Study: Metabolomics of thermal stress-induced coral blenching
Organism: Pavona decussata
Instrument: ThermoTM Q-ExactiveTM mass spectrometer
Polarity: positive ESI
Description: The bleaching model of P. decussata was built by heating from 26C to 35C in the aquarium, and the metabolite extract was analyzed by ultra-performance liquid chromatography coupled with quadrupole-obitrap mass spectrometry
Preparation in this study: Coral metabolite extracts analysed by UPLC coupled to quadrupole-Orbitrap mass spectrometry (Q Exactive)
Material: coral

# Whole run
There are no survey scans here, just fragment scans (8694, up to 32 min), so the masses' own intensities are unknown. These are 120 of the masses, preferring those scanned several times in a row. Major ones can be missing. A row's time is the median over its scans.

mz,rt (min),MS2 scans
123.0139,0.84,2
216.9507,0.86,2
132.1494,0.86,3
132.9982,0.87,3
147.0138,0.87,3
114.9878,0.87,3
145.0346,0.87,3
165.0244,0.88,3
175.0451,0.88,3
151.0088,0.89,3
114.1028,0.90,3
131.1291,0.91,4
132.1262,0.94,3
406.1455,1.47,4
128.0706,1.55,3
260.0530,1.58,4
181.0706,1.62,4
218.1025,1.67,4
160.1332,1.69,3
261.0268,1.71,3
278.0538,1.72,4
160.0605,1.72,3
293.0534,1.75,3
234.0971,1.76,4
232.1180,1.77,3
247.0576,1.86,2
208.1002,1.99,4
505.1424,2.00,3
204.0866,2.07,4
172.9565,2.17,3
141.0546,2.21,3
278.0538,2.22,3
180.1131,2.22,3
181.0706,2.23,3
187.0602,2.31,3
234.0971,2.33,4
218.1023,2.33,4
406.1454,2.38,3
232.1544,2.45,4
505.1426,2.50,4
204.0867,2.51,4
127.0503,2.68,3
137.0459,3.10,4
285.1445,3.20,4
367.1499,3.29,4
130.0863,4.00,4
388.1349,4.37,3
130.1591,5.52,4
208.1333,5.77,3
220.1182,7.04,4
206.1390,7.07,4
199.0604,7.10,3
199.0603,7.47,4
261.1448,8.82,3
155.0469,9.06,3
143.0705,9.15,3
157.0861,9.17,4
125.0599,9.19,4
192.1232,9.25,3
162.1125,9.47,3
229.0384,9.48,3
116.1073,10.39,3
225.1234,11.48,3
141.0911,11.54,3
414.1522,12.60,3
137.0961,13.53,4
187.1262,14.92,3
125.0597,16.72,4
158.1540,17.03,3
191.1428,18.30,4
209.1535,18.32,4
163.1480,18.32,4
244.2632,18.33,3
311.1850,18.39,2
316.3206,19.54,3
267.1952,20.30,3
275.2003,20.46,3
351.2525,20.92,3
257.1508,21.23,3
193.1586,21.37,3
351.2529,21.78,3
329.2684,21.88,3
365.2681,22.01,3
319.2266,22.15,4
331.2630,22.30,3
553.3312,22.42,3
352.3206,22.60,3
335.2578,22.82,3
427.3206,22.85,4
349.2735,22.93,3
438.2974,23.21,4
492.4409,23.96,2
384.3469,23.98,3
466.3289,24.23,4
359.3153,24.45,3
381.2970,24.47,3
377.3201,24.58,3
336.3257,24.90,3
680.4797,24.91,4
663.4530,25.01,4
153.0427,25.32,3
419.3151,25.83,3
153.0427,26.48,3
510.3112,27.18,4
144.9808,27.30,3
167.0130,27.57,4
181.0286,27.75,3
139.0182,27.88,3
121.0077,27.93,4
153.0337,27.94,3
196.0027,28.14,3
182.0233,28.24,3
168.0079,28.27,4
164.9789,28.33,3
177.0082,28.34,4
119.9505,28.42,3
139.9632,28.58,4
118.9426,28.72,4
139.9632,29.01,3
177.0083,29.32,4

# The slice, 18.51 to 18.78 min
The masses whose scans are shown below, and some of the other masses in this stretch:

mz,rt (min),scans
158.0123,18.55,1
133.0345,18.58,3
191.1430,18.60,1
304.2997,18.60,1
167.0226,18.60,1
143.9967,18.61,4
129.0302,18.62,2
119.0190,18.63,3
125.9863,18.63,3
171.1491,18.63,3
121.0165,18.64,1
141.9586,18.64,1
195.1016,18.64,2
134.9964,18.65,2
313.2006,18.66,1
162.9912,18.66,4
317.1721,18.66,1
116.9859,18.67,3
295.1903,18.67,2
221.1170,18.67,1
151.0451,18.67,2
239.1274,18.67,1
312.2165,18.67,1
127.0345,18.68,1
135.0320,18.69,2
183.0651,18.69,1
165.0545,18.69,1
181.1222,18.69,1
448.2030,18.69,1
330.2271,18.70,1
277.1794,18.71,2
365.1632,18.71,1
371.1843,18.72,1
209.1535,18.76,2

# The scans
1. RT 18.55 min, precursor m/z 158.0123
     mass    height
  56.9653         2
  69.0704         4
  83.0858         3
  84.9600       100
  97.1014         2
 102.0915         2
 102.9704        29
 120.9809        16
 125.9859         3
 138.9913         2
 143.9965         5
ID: Reads as calcium adduct ion (CaC4H8NO3+). (p = 0.67)

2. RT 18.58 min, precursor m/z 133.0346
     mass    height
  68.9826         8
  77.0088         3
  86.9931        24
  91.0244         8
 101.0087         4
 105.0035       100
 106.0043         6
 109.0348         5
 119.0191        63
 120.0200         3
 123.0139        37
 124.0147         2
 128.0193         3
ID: Reads as magnesium adduct ion (MgC3H9O4+). (p = 0.97)

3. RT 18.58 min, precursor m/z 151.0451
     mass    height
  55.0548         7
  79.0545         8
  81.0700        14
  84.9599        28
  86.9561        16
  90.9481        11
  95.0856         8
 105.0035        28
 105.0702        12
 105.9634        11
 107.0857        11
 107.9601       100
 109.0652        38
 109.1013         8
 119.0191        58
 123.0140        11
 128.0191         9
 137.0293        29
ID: Mass differences fit C2H4 to 123.0140, CH4O to 119.0191, C2H6O to 105.0035. Small ions: 105.0702 C8H9+, 79.0545 C6H7+. No confident formula. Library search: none.

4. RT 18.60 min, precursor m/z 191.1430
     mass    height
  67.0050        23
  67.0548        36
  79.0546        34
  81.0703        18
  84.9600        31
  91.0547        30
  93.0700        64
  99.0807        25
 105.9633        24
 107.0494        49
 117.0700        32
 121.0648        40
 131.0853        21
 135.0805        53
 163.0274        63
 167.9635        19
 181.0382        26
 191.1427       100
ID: Composition C13H19O+; not identified further. (p = 0.98).
Annotated peaks:
- m/z 67.0548 C5H7+ (loss of C8H12O)
- m/z 79.0546 C6H7+ (loss of C7H12O)
- m/z 81.0703 C6H9+ (loss of C7H10O)
- m/z 91.0547 C7H7+ (loss of C6H12O)
- m/z 93.0700 C7H9+ (loss of C6H10O)
- m/z 99.0807 C6H11O+ (loss of C7H8)
- m/z 107.0494 C7H7O+ (loss of C6H12)
- m/z 117.0700 C9H9+ (loss of C4H10O)
- m/z 121.0648 C8H9O+ (loss of C5H10)
- m/z 131.0853 C10H11+ (loss of C3H8O)
- m/z 135.0805 C9H11O+ (loss of C4H8)
- m/z 191.1427 C13H19O+ (precursor)
Chance of each structure for C13H18O [M+H]+:
- Megastigmatrienone, C=CC=CC1C(C)=CC(=O)CC1(C)C, p=0.10
- 2-(1-methylcyclohexa-2,4-dien-1-yl)cyclohexan-1-one, CC1(C2CCCCC2=O)C=CC=CC1, p=0.05
- not listed, p=0.85

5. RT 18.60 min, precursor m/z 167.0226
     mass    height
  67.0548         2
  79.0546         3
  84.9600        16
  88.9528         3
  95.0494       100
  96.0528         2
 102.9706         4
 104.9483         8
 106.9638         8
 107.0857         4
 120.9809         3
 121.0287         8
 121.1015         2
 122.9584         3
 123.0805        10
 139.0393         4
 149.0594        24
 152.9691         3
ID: No confident formula. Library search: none.

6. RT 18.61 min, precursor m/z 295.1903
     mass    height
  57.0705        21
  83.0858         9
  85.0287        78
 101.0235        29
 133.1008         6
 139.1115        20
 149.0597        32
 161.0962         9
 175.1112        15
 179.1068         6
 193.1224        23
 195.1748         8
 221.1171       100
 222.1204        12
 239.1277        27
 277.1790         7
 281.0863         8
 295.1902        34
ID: Composition C17H27O4+; not identified further. (p = 1.00).
Annotated peaks:
- m/z 57.0705 C4H9+
- m/z 83.0858 C6H11+
- m/z 85.0287 C4H5O2+
- m/z 101.0235 C4H5O3+ (loss of C13H22O)
- m/z 133.1008 C10H13+ (loss of C7H14O4)
- m/z 139.1115 C9H15O+ (loss of C8H12O3)
- m/z 149.0597 C9H9O2+ (loss of C8H18O2)
- m/z 161.0962 C11H13O+ (loss of C6H14O3)
- m/z 175.1112 C12H15O+ (loss of C5H12O3)
- m/z 179.1068 C11H15O2+ (loss of C6H12O2)
- m/z 193.1224 C12H17O2+ (loss of C5H10O2)
- m/z 195.1748 C13H23O+ (loss of C4H4O3)
- m/z 221.1171 C13H17O3+ (loss of C4H10O)
- m/z 239.1277 C13H19O4+ (loss of C4H8)
- m/z 295.1902 C17H27O4+ (precursor)

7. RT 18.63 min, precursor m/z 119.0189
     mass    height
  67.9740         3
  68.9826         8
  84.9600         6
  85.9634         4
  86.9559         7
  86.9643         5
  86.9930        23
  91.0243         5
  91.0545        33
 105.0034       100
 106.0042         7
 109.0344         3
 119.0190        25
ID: Reads as magnesium adduct ion (MgC2H7O4+). (p = 0.97)

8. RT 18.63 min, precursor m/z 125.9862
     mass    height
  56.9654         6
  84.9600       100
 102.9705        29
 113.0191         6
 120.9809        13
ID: Reads as calcium adduct ion (CaC3H4NO2+). (p = 0.65)

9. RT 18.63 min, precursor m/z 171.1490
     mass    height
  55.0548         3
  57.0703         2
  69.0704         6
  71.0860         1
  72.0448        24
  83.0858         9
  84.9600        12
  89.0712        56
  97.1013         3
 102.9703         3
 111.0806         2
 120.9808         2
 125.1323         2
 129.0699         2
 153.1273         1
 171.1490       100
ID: [M+H]+ of C9H18N2O; best candidate, uncertain: 3-Cyclohexyl-1,1-dimethylurea, CN(C)C(=O)NC1CCCCC1. (p = 0.62).
Annotated peaks:
- m/z 55.0548 C4H7+ (loss of C5H12N2O)
- m/z 69.0704 C5H9+ (loss of C4H10N2O)
- m/z 72.0448 C3H6NO+ (loss of C6H13N)
- m/z 83.0858 C6H11+ (loss of C3H8N2O)
- m/z 89.0712 C3H9N2O+ (loss of C6H10)
- m/z 97.1013 C7H13+ (loss of C2H6N2O)
- m/z 171.1490 C9H19N2O+ (precursor)
Chance of each structure for C9H18N2O [M+H]+:
- 3-Cyclohexyl-1,1-dimethylurea, CN(C)C(=O)NC1CCCCC1, p=0.62
- not listed, p=0.38

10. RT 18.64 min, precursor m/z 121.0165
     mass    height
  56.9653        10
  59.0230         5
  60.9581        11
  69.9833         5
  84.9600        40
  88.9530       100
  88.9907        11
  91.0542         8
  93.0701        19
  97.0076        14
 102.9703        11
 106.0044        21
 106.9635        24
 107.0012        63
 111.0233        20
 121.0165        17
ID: Mass differences fit CH4O to 88.9907. No confident formula. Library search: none.

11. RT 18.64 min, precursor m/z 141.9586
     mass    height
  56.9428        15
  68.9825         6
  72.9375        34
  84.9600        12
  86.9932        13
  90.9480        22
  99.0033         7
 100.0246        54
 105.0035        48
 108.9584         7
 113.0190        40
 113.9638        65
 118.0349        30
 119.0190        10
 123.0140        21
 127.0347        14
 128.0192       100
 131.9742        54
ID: Reads as iron adduct ion (FeC3H4NO2+). (p = 0.93)

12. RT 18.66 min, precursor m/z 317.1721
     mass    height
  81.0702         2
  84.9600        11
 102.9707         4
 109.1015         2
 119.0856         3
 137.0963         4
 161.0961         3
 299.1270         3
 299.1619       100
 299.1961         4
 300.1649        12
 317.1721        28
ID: Ion C17H26NaO4+, likely [M+Na]+ of C17H26O4; structure open. (p = 0.72).
Annotated peaks:
- m/z 137.0963 C9H13O+ (loss of C8H13NaO3)
- m/z 299.1619 C17H24NaO3+ (loss of H2O)
- m/z 317.1721 C17H26NaO4+ (precursor)
Chance of each structure for C17H26O4 [M+Na]+:
- 2-decyl-4,6-dihydroxybenzoic acid, CCCCCCCCCCc1cc(O)cc(O)c1C(=O)O, p=0.06
- 2-hydroxy-6-(10-hydroxydecyl)benzoic acid, O=C(O)c1c(O)cccc1CCCCCCCCCCO, p=0.04
- not listed, p=0.90

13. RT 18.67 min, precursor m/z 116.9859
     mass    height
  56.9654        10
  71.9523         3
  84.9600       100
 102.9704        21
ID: Likely inorganic or metal-containing ion. (p = 0.80)

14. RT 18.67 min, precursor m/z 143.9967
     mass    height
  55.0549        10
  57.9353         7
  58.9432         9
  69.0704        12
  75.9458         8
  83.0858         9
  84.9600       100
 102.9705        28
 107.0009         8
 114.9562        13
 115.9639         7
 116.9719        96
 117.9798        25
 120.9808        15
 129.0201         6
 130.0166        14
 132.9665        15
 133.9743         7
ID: Likely inorganic or metal-containing ion. (p = 0.80)

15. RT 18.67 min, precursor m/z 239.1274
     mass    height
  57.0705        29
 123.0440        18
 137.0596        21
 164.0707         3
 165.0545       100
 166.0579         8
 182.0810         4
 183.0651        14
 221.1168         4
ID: Composition C13H19O4+; not identified further. (p = 1.00).
Annotated peaks:
- m/z 57.0705 C4H9+ (loss of C9H10O4)
- m/z 123.0440 C7H7O2+ (loss of C6H12O2)
- m/z 137.0596 C8H9O2+ (loss of C5H10O2)
- m/z 165.0545 C9H9O3+ (loss of C4H10O)
- m/z 183.0651 C9H11O4+ (loss of C4H8)
- m/z 221.1168 C13H17O3+ (loss of H2O)

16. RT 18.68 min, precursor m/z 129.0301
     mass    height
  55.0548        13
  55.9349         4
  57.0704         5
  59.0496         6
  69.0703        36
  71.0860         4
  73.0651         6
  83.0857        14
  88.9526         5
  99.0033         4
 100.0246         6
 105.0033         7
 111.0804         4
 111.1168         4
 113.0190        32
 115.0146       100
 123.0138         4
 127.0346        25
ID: No confident formula. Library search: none.

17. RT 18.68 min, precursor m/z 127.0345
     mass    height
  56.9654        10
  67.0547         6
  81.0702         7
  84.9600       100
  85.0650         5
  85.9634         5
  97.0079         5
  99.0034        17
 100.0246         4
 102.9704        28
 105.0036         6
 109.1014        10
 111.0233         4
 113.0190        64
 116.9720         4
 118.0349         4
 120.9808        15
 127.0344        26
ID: Mass differences fit C2H4 to 99.0034. Small ions: 67.0547 C5H7+. No confident formula. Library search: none.

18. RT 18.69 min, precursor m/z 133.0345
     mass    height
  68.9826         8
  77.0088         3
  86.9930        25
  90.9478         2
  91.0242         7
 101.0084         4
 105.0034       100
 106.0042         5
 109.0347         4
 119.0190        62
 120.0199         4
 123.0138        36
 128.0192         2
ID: Reads as magnesium adduct ion (MgC3H9O4+). (p = 0.97)

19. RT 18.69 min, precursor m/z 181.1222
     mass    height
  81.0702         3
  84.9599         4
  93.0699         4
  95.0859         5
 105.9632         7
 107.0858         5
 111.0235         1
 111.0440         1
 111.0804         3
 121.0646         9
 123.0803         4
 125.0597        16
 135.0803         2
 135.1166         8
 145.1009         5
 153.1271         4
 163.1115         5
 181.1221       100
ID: Composition C11H17O2+; not identified further. (p = 1.00).
Annotated peaks:
- m/z 81.0702 C6H9+ (loss of C5H8O2)
- m/z 93.0699 C7H9+ (loss of C4H8O2)
- m/z 95.0859 C7H11+ (loss of C4H6O2)
- m/z 107.0858 C8H11+ (loss of C3H6O2)
- m/z 111.0440 C6H7O2+ (loss of C5H10)
- m/z 111.0804 C7H11O+ (loss of C4H6O)
- m/z 121.0646 C8H9O+ (loss of C3H8O)
- m/z 123.0803 C8H11O+ (loss of C3H6O)
- m/z 125.0597 C7H9O2+ (loss of C4H8)
- m/z 135.0803 C9H11O+ (loss of C2H6O)
- m/z 135.1166 C10H15+ (loss of CH2O2)
- m/z 145.1009 C11H13+ (loss of 2 H2O)
- m/z 153.1271 C10H17O+ (loss of CO)
- m/z 163.1115 C11H15O+ (loss of H2O)
- m/z 181.1221 C11H17O2+ (precursor)

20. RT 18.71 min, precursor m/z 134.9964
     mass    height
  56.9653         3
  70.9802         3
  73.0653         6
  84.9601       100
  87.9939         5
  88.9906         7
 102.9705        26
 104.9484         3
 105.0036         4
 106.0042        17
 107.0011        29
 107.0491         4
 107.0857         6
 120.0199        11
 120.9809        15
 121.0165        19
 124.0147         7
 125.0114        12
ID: Likely metal adduct ion. (p = 0.83)

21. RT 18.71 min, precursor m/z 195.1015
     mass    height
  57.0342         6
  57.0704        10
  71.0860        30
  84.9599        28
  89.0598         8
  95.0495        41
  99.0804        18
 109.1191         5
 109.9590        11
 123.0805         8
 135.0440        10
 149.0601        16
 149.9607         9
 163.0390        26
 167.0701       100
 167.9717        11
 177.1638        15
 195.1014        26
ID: Ion C11H15O3+, likely [M+H]+ of C11H14O3; structure open. (p = 0.84).
Annotated peaks:
- m/z 57.0342 C3H5O+ (loss of C8H10O2)
- m/z 57.0704 C4H9+ (loss of C7H6O3)
- m/z 71.0860 C5H11+ (loss of C6H4O3)
- m/z 95.0495 C6H7O+ (loss of C5H8O2)
- m/z 99.0804 C6H11O+ (loss of C5H4O2)
- m/z 123.0805 C8H11O+ (loss of C3H4O2)
- m/z 135.0440 C8H7O2+ (loss of C3H8O)
- m/z 149.0601 C9H9O2+ (loss of C2H6O)
- m/z 167.0701 C9H11O3+ (loss of C2H4)
- m/z 195.1014 C11H15O3+ (precursor)

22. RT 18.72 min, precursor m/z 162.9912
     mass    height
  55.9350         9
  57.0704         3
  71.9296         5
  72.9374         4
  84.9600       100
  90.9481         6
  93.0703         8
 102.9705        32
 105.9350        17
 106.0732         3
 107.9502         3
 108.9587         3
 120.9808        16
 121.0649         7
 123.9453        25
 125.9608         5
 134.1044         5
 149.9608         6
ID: Likely inorganic or metal-containing ion. (p = 0.80)

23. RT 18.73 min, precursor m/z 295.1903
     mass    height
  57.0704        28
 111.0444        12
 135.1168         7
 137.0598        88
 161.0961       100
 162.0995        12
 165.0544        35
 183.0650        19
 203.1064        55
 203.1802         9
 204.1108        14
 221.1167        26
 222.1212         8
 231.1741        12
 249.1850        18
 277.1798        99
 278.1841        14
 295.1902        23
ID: Comes out with scan 12, and together they fit one molecule, C17H26O4, as [M+Na]+ there and [M+H]+ here. The ion is then C17H27O4+.
Annotated peaks:
- m/z 57.0704 C4H9+
- m/z 111.0444 C6H7O2+ (loss of C11H20O2)
- m/z 135.1168 C10H15+ (loss of C7H12O4)
- m/z 137.0598 C8H9O2+ (loss of C9H18O2)
- m/z 161.0961 C11H13O+ (loss of C6H14O3)
- m/z 165.0544 C9H9O3+ (loss of C8H18O)
- m/z 183.0650 C9H11O4+ (loss of C8H16)
- m/z 203.1802 C15H23+ (loss of C2H4O4)
- m/z 221.1167 C13H17O3+ (loss of C4H10O)
- m/z 231.1741 C16H23O+ (loss of CH2O2 + H2O)
- m/z 249.1850 C16H25O2+ (loss of CH2O2)
- m/z 277.1798 C17H25O3+ (loss of H2O)
- m/z 295.1902 C17H27O4+ (precursor)

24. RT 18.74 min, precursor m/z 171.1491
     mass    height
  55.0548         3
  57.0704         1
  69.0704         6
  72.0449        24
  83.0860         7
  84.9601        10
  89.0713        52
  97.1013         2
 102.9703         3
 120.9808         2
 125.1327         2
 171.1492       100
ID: [M+H]+ of C9H18N2O; best candidate, uncertain: 3-Cyclohexyl-1,1-dimethylurea, CN(C)C(=O)NC1CCCCC1. (p = 0.62).
Annotated peaks:
- m/z 55.0548 C4H7+ (loss of C5H12N2O)
- m/z 69.0704 C5H9+ (loss of C4H10N2O)
- m/z 72.0449 C3H6NO+ (loss of C6H13N)
- m/z 83.0860 C6H11+ (loss of C3H8N2O)
- m/z 89.0713 C3H9N2O+ (loss of C6H10)
- m/z 97.1013 C7H13+ (loss of C2H6N2O)
- m/z 171.1492 C9H19N2O+ (precursor)
Chance of each structure for C9H18N2O [M+H]+:
- 3-Cyclohexyl-1,1-dimethylurea, CN(C)C(=O)NC1CCCCC1, p=0.62
- not listed, p=0.38

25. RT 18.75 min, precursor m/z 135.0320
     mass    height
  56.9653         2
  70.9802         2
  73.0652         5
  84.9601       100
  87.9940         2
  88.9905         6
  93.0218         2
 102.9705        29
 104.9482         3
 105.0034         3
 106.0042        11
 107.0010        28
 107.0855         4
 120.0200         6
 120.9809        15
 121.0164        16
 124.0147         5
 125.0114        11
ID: Reads as magnesium adduct ion (MgC3H11O2S+). (p = 0.85)

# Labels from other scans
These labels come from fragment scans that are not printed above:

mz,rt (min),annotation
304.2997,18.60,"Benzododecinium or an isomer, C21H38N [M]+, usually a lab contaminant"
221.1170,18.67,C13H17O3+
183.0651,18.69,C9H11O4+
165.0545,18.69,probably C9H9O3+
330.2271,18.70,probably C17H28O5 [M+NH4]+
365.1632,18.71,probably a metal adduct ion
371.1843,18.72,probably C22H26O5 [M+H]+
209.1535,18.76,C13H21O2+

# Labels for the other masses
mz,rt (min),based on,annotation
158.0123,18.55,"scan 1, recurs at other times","probably a calcium adduct ion (perhaps background, or a peak's tail)"
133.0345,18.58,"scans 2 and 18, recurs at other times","probably a magnesium adduct ion (perhaps background, or a peak's tail)"
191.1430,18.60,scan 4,C13H19O+
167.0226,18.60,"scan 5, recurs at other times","unknown (perhaps background, or a peak's tail)"
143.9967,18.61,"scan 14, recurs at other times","probably an inorganic or metal-containing ion (perhaps background, or a peak's tail)"
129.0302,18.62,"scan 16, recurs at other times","unknown (perhaps background, or a peak's tail)"
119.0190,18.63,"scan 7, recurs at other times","probably a magnesium adduct ion (perhaps background, or a peak's tail)"
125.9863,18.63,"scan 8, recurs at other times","probably a calcium adduct ion (perhaps background, or a peak's tail)"
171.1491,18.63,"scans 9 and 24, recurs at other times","tentatively 3-Cyclohexyl-1,1-dimethylurea, C9H18N2O [M+H]+ (perhaps background, or a peak's tail)"
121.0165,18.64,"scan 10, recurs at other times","unknown (perhaps background, or a peak's tail)"
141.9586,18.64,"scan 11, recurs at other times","probably an iron adduct ion (perhaps background, or a peak's tail)"
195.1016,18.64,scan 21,probably C11H14O3 [M+H]+
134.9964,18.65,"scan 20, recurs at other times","probably a metal adduct ion (perhaps background, or a peak's tail)"
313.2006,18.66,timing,probably [M+H]+ of the molecule that gives 330.2271 (C17H28O5)
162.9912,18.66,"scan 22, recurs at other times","probably an inorganic or metal-containing ion (perhaps background, or a peak's tail)"
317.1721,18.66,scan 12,probably C17H26O4 [M+Na]+
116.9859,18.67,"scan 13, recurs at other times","probably an inorganic or metal-containing ion (perhaps background, or a peak's tail)"
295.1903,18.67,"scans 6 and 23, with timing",probably [M+H]+ of the molecule that gives 317.1721 (C17H26O4)
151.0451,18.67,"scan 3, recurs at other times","unknown (perhaps background, or a peak's tail)"
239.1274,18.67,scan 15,C13H19O4+
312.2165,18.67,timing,probably [M+NH4]+ of the molecule that gives 317.1721 (C17H26O4)
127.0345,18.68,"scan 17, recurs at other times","unknown (perhaps background, or a peak's tail)"
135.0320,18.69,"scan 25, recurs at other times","probably a magnesium adduct ion (perhaps background, or a peak's tail)"
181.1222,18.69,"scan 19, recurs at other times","C11H17O2+ (perhaps background, or a peak's tail)"
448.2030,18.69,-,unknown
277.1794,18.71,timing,probably [M+H-2H2O]+ of the molecule that gives 330.2271 (C17H28O5)

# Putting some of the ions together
- At 18.66 min, 3 masses probably come from one molecule, C17H26O4: 317.1721 [M+Na]+, 295.1903 [M+H]+ and 312.2165 [M+NH4]+.
- At 18.70 min, 3 masses probably come from one molecule, C17H28O5: 330.2271 [M+NH4]+, 313.2006 [M+H]+ and 277.1794 [M+H-2H2O]+.